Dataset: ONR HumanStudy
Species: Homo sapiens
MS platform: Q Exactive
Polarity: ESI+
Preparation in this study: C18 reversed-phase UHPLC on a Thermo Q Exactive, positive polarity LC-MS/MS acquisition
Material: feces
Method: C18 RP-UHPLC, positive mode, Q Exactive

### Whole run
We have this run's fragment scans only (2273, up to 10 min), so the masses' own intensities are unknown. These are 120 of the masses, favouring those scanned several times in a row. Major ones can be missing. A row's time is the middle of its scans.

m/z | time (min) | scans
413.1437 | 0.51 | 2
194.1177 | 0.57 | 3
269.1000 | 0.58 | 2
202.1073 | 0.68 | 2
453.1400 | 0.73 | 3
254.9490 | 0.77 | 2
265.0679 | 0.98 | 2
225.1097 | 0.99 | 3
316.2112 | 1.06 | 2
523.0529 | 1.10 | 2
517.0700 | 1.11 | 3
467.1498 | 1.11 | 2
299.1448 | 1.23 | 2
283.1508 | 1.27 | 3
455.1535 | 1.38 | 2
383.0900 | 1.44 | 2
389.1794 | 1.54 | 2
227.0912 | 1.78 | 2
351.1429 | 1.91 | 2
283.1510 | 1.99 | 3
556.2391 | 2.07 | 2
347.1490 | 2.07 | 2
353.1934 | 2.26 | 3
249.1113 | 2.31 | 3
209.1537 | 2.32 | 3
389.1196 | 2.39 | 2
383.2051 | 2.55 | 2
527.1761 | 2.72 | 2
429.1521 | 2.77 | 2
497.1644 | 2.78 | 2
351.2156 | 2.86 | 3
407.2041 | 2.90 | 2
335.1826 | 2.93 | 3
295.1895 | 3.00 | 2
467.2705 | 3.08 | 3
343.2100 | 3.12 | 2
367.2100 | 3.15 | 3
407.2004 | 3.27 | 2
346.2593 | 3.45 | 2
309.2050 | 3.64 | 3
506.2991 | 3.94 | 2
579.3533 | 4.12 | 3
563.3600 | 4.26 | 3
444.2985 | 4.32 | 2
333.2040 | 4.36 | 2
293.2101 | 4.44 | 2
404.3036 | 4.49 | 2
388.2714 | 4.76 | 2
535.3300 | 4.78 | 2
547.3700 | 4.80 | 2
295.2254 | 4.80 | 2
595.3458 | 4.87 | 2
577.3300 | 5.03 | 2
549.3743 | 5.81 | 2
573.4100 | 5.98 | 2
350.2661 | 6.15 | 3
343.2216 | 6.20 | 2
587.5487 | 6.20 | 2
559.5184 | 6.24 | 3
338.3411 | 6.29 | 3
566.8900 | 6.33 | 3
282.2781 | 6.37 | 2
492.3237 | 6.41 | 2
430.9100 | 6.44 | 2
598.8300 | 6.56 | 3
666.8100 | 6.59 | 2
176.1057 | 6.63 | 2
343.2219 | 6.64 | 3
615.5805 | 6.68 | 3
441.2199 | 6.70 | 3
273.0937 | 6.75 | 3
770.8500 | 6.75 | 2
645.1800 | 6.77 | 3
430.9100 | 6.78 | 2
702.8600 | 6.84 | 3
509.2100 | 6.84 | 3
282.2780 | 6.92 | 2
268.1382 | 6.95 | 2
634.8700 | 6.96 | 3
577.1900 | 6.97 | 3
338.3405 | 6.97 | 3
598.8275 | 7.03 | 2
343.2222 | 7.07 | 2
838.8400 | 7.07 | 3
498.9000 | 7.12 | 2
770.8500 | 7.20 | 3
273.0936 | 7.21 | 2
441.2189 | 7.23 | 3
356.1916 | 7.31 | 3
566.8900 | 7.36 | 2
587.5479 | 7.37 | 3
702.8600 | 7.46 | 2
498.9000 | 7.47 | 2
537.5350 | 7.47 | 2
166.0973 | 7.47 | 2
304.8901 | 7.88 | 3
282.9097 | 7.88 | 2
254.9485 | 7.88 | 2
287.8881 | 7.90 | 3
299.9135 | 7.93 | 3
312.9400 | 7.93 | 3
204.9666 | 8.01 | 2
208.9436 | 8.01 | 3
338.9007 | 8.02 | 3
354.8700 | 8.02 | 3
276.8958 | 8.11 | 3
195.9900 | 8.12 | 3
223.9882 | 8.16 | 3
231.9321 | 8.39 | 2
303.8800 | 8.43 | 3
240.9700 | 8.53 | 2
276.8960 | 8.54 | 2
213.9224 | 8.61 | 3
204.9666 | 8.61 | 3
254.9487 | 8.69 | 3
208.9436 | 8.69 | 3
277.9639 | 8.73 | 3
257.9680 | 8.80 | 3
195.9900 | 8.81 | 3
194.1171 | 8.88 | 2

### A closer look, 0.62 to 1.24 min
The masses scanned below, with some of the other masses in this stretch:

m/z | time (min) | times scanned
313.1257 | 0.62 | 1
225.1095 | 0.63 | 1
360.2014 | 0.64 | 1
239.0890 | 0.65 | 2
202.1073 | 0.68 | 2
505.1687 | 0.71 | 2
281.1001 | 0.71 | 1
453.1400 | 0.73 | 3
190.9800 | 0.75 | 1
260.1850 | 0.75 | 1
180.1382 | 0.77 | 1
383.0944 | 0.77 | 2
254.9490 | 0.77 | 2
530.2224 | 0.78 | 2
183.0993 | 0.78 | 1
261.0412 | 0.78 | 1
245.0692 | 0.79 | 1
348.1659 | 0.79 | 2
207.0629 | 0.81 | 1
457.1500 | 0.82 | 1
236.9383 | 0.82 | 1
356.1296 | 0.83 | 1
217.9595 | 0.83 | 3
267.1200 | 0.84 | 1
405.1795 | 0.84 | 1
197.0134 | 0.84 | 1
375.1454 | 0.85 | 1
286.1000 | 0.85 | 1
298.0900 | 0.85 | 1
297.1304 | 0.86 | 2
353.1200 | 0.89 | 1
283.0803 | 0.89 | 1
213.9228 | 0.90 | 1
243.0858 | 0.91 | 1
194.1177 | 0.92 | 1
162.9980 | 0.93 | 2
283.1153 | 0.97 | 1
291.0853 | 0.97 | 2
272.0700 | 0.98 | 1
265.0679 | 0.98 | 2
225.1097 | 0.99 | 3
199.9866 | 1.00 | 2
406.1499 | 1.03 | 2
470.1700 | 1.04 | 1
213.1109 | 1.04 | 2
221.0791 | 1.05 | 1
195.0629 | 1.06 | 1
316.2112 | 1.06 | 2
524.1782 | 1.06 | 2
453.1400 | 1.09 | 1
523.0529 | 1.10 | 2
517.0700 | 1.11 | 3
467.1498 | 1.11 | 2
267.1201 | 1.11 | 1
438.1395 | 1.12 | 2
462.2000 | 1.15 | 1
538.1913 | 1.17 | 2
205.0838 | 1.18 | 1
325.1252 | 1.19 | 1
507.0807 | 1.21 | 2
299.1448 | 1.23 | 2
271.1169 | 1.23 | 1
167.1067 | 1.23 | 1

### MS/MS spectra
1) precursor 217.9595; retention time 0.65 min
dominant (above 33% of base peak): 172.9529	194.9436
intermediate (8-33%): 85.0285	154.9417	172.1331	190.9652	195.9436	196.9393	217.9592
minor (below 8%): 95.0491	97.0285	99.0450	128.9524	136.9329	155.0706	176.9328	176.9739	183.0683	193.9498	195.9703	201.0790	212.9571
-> Reads as iron adduct ion (FeC8H6N2S+).

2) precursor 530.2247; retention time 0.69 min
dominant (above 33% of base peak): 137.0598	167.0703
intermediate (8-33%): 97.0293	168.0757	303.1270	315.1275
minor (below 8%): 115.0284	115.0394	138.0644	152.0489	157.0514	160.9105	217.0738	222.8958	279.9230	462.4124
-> Likely formula C24H32O12 ([M+NH4]+, ion C24H36NO12+).
Annotated peaks:
  97.0293: C5H5O2+
  137.0598: C8H9O2+
  167.0703: C9H11O3+
  303.1270: C10H23O10+
  315.1275: C11H23O10+

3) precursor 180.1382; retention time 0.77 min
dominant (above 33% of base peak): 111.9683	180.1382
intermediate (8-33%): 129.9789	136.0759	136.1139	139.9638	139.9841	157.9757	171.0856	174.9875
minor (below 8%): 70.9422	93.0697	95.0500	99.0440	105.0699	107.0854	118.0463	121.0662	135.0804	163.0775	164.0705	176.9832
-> Ion formula probably C11H18NO+.

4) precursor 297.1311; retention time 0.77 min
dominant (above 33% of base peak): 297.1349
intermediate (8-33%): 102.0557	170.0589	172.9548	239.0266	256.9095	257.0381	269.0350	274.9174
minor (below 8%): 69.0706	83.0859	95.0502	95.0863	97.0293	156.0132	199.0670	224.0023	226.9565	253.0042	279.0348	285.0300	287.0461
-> Small ions: 102.0557 C4H8NO2+, 95.0863 C7H11+, 95.0502 C6H7O+, 83.0859 C6H11+, 69.0706 C5H9+. No confident formula. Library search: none.

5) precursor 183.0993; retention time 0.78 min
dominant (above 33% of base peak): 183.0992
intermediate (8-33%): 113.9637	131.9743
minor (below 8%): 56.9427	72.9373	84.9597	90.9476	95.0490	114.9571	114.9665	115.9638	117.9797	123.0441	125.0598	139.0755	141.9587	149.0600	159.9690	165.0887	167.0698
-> Reads as inorganic or metal-containing ion.

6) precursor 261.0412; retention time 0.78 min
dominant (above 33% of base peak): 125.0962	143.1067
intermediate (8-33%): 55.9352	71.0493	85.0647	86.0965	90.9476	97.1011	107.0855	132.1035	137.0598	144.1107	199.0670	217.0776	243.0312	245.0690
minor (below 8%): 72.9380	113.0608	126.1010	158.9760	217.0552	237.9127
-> Neutral losses: H2O to 243.0312. Small ions: 107.0855 C8H11+. No confident formula. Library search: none.

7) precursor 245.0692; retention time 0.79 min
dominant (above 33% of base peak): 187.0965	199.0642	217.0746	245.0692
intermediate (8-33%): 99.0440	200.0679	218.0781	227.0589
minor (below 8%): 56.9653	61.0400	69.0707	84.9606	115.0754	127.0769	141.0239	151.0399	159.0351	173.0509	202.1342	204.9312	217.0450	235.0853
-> Neutral losses: H2O to 227.0589, CO to 217.0746, CH2O2 to 199.0642. Formula candidates: C8H13N4O3S+, score 0.67. If right, neutral C8H12N4O3S, [M+H]+. Under C8H13N4O3S+: assigned ions: 227.0589 C8H11N4O2S+, 217.0746 C7H13N4O2S+, 199.0642 C7H11N4OS+, 115.0754 C6H11O2+, 99.0440 C5H7O2+. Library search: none.

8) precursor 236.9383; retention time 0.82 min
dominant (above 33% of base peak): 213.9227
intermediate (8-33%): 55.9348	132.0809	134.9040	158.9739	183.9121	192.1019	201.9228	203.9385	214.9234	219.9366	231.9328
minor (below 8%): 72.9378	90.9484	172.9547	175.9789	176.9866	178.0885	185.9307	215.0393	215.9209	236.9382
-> Reads as inorganic or metal-containing ion.

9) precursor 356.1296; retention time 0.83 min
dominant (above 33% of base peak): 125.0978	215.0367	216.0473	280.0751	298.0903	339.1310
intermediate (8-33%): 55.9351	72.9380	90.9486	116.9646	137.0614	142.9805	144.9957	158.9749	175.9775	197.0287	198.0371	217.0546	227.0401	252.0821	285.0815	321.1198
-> Reads as iron adduct ion (FeC16H28O5+).

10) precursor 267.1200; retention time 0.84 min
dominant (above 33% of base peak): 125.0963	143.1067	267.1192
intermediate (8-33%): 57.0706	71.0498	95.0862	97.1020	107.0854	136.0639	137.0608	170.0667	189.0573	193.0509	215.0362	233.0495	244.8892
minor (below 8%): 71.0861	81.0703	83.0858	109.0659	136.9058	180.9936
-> Small ions: 109.0659 C7H9O+, 97.1020 C7H13+, 95.0862 C7H11+, 83.0858 C6H11+, 81.0703 C6H9+, 71.0861 C5H11+, 57.0706 C4H9+. No confident formula. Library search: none.

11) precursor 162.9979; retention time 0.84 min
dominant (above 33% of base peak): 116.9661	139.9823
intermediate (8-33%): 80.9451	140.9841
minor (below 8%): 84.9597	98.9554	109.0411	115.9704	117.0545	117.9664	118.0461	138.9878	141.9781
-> Reads as inorganic or metal-containing ion.

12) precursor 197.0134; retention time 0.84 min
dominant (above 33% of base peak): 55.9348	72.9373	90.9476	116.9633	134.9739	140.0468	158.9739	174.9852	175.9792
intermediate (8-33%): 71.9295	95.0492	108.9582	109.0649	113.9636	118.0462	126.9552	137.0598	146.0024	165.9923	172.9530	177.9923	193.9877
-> Reads as inorganic or metal-containing ion.

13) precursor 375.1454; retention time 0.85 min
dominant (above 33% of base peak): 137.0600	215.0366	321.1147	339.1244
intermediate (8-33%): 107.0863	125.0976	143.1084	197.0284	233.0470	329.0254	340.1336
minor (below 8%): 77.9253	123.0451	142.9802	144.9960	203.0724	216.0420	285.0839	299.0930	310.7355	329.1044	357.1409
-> Likely formula C6H12N2O4 ([2M+Na]+, ion C12H24N4NaO8+). Another ion of the same compound would help confirm this.
Annotated peaks:
  107.0863: C8H11+
  123.0451: C7H7O2+
  137.0600: C8H9O2+
  215.0366: C4H8N4NaO5+
  233.0470: C4H10N4NaO6+
  329.1044: C10H18N4NaO7+ (C2H6O lost)
  357.1409: C12H22N4NaO7+ (H2O lost)

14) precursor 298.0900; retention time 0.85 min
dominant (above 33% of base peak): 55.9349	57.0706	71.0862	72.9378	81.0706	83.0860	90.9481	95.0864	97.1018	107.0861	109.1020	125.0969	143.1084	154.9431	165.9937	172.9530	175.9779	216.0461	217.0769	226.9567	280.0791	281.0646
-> Neutral losses: NH3 to 281.0646, H2O to 280.0791. Small ions: 107.0861 C8H11+, 97.1018 C7H13+, 95.0864 C7H11+, 83.0860 C6H11+, 81.0706 C6H9+, 71.0862 C5H11+, 57.0706 C4H9+. No confident formula. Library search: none.

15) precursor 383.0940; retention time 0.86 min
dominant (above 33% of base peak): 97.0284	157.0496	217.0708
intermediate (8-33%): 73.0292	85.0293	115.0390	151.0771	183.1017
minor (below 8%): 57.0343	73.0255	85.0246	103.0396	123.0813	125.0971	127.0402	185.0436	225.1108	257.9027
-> Likely Benzoic acid + 1O, 2MeO, O-Hex, COc1cc(C(=O)OC2OC(CO)C(O)C(O)C2O)cc(OC)c1O or a close isomer (C15H20O10, [M+Na]+). This scan alone may not settle the call.
Annotated peaks:
  57.0343: C3H5O+
  73.0292: C3H5O2+
  85.0246: C2H6NaO2+
  85.0293: C4H5O2+
  97.0284: C5H5O2+
  103.0396: C4H7O3+
  115.0390: C5H7O3+
  127.0402: C6H7O3+
  157.0496: C7H9O4+
  183.1017: C10H15O3+
  217.0708: C9H13O6+
Structure candidates for C15H20O10 [M+Na]+, most likely first:
  Benzoic acid + 1O, 2MeO, O-Hex, COc1cc(C(=O)OC2OC(CO)C(O)C(O)C2O)cc(OC)c1O, p=0.11
  Glucosyringic acid, COc1cc(C(=O)O)cc(OC)c1OC1OC(CO)C(O)C(O)C1O, p=0.03
  other, p=0.86

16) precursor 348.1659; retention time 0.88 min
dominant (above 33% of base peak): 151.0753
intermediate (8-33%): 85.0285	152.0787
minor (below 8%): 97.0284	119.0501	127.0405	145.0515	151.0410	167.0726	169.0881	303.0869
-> Likely COc1cc(CCO)ccc1OC1OC(CO)C(O)C(O)C1O or a close isomer (C15H22O8, [M+NH4]+). This scan alone may not settle the call.
Annotated peaks:
  85.0285: C4H5O2+
  97.0284: C5H5O2+
  151.0753: C9H11O2+
Structure candidates for C15H22O8 [M+NH4]+, most likely first:
  COc1cc(CCO)ccc1OC1OC(CO)C(O)C(O)C1O, p=0.11
  COc1cc(CCOC2OC(CO)C(O)C(O)C2O)ccc1O, p=0.07
  COc1ccc(CCO)cc1OC1OC(CO)C(O)C(O)C1O (in silico), p=0.03
  other, p=0.79

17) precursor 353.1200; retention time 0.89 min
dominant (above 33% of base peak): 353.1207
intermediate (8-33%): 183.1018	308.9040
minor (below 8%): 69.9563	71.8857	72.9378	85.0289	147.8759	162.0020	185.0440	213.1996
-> Composition C15H22NaO8+; not identified further. Another ion of the same compound would help confirm this.

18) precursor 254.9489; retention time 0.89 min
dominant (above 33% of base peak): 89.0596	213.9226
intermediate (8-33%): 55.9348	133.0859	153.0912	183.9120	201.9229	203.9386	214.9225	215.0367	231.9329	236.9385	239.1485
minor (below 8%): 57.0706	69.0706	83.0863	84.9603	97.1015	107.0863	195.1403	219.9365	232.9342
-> Reads as inorganic or metal-containing ion.

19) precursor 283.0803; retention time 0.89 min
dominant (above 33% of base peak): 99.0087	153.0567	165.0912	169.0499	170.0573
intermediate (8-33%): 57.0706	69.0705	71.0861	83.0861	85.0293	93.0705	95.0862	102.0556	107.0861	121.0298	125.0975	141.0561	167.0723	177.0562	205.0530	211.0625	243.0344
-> Neutral losses: C6H10O5 to 121.0298. Small ions: 107.0861 C8H11+, 102.0556 C4H8NO2+, 99.0087 C4H3O3+, 95.0862 C7H11+, 93.0705 C7H9+, 85.0293 C4H5O2+, 83.0861 C6H11+, 71.0861 C5H11+, 69.0705 C5H9+, 57.0706 C4H9+. No confident formula. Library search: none.

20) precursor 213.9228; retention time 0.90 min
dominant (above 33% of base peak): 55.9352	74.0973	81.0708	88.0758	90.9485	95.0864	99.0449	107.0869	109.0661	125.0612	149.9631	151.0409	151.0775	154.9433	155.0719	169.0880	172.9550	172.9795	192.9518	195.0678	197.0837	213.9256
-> Reads as inorganic or metal-containing ion. This scan alone may not settle the call.

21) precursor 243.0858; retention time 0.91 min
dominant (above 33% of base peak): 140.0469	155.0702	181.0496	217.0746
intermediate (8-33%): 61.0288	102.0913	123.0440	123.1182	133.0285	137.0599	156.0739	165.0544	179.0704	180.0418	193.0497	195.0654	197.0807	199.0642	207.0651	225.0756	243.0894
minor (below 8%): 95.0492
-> Likely formula C11H14O6 ([M+H]+, ion C11H15O6+).
Annotated peaks:
  61.0288: C2H5O2+
  95.0492: C6H7O+
  123.0440: C7H7O2+
  133.0285: C8H5O2+
  137.0599: C8H9O2+
  155.0702: C8H11O3+ (C3H4O3 lost)
  165.0544: C9H9O3+ (C2H6O3 lost)
  179.0704: C10H11O3+ (CH2O2 + H2O lost)
  181.0496: C9H9O4+ (C2H6O2 lost)
  193.0497: C10H9O4+
  195.0654: C10H11O4+ (CH4O2 lost)
  197.0807: C10H13O4+ (CH2O2 lost)
  207.0651: C11H11O4+ (2 H2O lost)
  225.0756: C11H13O5+ (H2O lost)
Structure candidates for C11H14O6 [M+H]+, most likely first:
  2,3-dihydroxy-1-(4-hydroxy-3,5-dimethoxyphenyl)propan-1-one, COc1cc(C(=O)C(O)CO)cc(OC)c1O, p=0.48
  methyl 2-hydroxy-2-(4-hydroxy-3,5-dimethoxyphenyl)acetate, COC(=O)C(O)c1cc(OC)c(O)c(OC)c1, p=0.04
  other, p=0.48

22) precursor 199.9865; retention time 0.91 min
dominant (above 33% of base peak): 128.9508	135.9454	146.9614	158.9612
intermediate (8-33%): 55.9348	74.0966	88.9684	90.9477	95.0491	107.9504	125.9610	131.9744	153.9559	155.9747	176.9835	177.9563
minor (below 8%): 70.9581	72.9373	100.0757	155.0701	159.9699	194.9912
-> Reads as inorganic or metal-containing ion.

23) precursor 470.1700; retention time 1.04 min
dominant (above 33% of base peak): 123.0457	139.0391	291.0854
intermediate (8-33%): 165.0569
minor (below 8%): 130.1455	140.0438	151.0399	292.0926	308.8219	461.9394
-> Composition C21H28NO11+; not identified further.
Annotated peaks:
  139.0391: C7H7O3+
  151.0399: C8H7O3+
  291.0854: C15H15O6+

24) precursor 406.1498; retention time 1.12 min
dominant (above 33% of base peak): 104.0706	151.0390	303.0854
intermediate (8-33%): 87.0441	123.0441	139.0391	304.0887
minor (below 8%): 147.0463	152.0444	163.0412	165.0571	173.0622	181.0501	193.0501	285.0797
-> Likely formula C20H23NO8 ([M+H]+, ion C20H24NO8+).
Annotated peaks:
  87.0441: C4H7O2+
  104.0706: C4H10NO2+
  123.0441: C7H7O2+
  139.0391: C7H7O3+
  151.0390: C8H7O3+
  181.0501: C9H9O4+
  193.0501: C10H9O4+
  303.0854: C16H15O6+
Structure candidates for C20H23NO8 [M+H]+, most likely first:
  O=C(O)CCCNCc1c(O)cc(O)c2c1OC(c1ccc(O)c(O)c1)C(O)C2 (in silico), p=0.20
  other, p=0.80

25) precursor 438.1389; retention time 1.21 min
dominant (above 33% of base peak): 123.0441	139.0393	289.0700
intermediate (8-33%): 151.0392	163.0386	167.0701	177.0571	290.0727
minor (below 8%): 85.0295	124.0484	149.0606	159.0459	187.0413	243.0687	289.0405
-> Likely formula C20H20O10 ([M+NH4]+, ion C20H24NO10+). Class: Flavonoids.
Annotated peaks:
  123.0441: C7H7O2+
  139.0393: C7H7O3+
  149.0606: C9H9O2+
  151.0392: C8H7O3+
  163.0386: C9H7O3+
  167.0701: C9H11O3+
  289.0700: C15H13O6+

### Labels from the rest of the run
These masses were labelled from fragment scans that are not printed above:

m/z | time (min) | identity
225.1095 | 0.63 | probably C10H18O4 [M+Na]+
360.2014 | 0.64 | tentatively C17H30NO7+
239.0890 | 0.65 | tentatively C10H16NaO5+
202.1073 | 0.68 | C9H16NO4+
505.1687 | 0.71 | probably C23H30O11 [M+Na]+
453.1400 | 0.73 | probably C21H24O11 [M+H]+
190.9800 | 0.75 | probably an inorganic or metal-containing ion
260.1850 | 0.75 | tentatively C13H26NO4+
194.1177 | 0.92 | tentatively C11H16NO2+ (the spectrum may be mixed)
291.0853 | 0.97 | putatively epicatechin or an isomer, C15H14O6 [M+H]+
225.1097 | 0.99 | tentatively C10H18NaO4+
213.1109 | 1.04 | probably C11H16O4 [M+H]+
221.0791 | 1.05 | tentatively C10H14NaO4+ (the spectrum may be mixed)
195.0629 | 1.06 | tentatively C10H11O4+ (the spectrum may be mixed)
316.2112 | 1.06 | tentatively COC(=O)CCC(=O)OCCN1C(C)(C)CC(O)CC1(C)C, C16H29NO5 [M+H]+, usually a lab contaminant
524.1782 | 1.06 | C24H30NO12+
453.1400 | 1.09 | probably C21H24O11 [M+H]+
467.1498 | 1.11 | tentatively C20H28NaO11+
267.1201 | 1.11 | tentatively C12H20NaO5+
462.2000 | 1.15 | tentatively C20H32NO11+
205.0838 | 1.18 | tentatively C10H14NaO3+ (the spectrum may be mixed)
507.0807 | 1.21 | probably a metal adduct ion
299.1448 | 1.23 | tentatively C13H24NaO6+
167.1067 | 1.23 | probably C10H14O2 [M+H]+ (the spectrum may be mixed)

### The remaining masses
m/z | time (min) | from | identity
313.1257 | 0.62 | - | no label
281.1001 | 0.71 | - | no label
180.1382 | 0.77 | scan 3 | tentatively C11H18NO+
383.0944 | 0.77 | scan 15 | likely Benzoic acid + 1O, 2MeO, O-Hex or an isomer, C15H20O10 [M+Na]+
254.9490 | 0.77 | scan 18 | probably an inorganic or metal-containing ion
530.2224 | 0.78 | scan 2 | probably C24H32O12 [M+NH4]+
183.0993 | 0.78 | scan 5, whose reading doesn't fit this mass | no label
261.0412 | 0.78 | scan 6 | no label
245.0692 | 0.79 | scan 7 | no label
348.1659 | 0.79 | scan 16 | likely COc1cc(CCO)ccc1OC1OC(CO)C(O)C(O)C1O or an isomer, C15H22O8 [M+NH4]+
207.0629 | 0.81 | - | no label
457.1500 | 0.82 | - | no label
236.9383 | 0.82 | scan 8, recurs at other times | probably an inorganic or metal-containing ion (perhaps background, or a peak's tail)
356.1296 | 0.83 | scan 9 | probably an iron adduct ion
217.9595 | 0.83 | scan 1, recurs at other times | probably an iron adduct ion (perhaps background, or a peak's tail)
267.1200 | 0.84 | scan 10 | no label
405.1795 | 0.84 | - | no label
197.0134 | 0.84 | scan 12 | probably an inorganic or metal-containing ion
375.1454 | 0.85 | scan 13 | probably C6H12N2O4 [2M+Na]+
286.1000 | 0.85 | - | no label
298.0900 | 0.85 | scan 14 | no label
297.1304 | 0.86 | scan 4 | no label
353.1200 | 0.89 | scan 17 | probably C15H22NaO8+
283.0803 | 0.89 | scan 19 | no label
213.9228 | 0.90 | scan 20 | probably an inorganic or metal-containing ion
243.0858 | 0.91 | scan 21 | probably C11H14O6 [M+H]+
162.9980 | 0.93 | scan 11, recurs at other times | probably an inorganic or metal-containing ion (perhaps background, or a peak's tail)
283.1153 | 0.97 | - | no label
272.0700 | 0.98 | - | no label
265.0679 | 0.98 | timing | probably [M+Na]+ of the molecule that gives 243.0858 (C11H14O6)
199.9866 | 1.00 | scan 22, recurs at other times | probably an inorganic or metal-containing ion (perhaps background, or a peak's tail)
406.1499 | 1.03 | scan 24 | probably C20H23NO8 [M+H]+
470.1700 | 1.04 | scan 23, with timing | probably [M+NH4]+ of the molecule that gives 453.1400 (C21H24O11)
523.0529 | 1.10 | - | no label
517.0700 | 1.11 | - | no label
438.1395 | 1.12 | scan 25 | probably C20H20O10 [M+NH4]+
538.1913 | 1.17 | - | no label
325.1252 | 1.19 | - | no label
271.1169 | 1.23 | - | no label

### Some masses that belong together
- At 0.91 min, 2 masses probably come from one molecule, C11H14O6: 243.0858 [M+H]+ and 265.0679 [M+Na]+.
- At 1.09 min, 2 masses probably come from one molecule, C21H24O11: 453.1400 [M+H]+ and 470.1700 [M+NH4]+.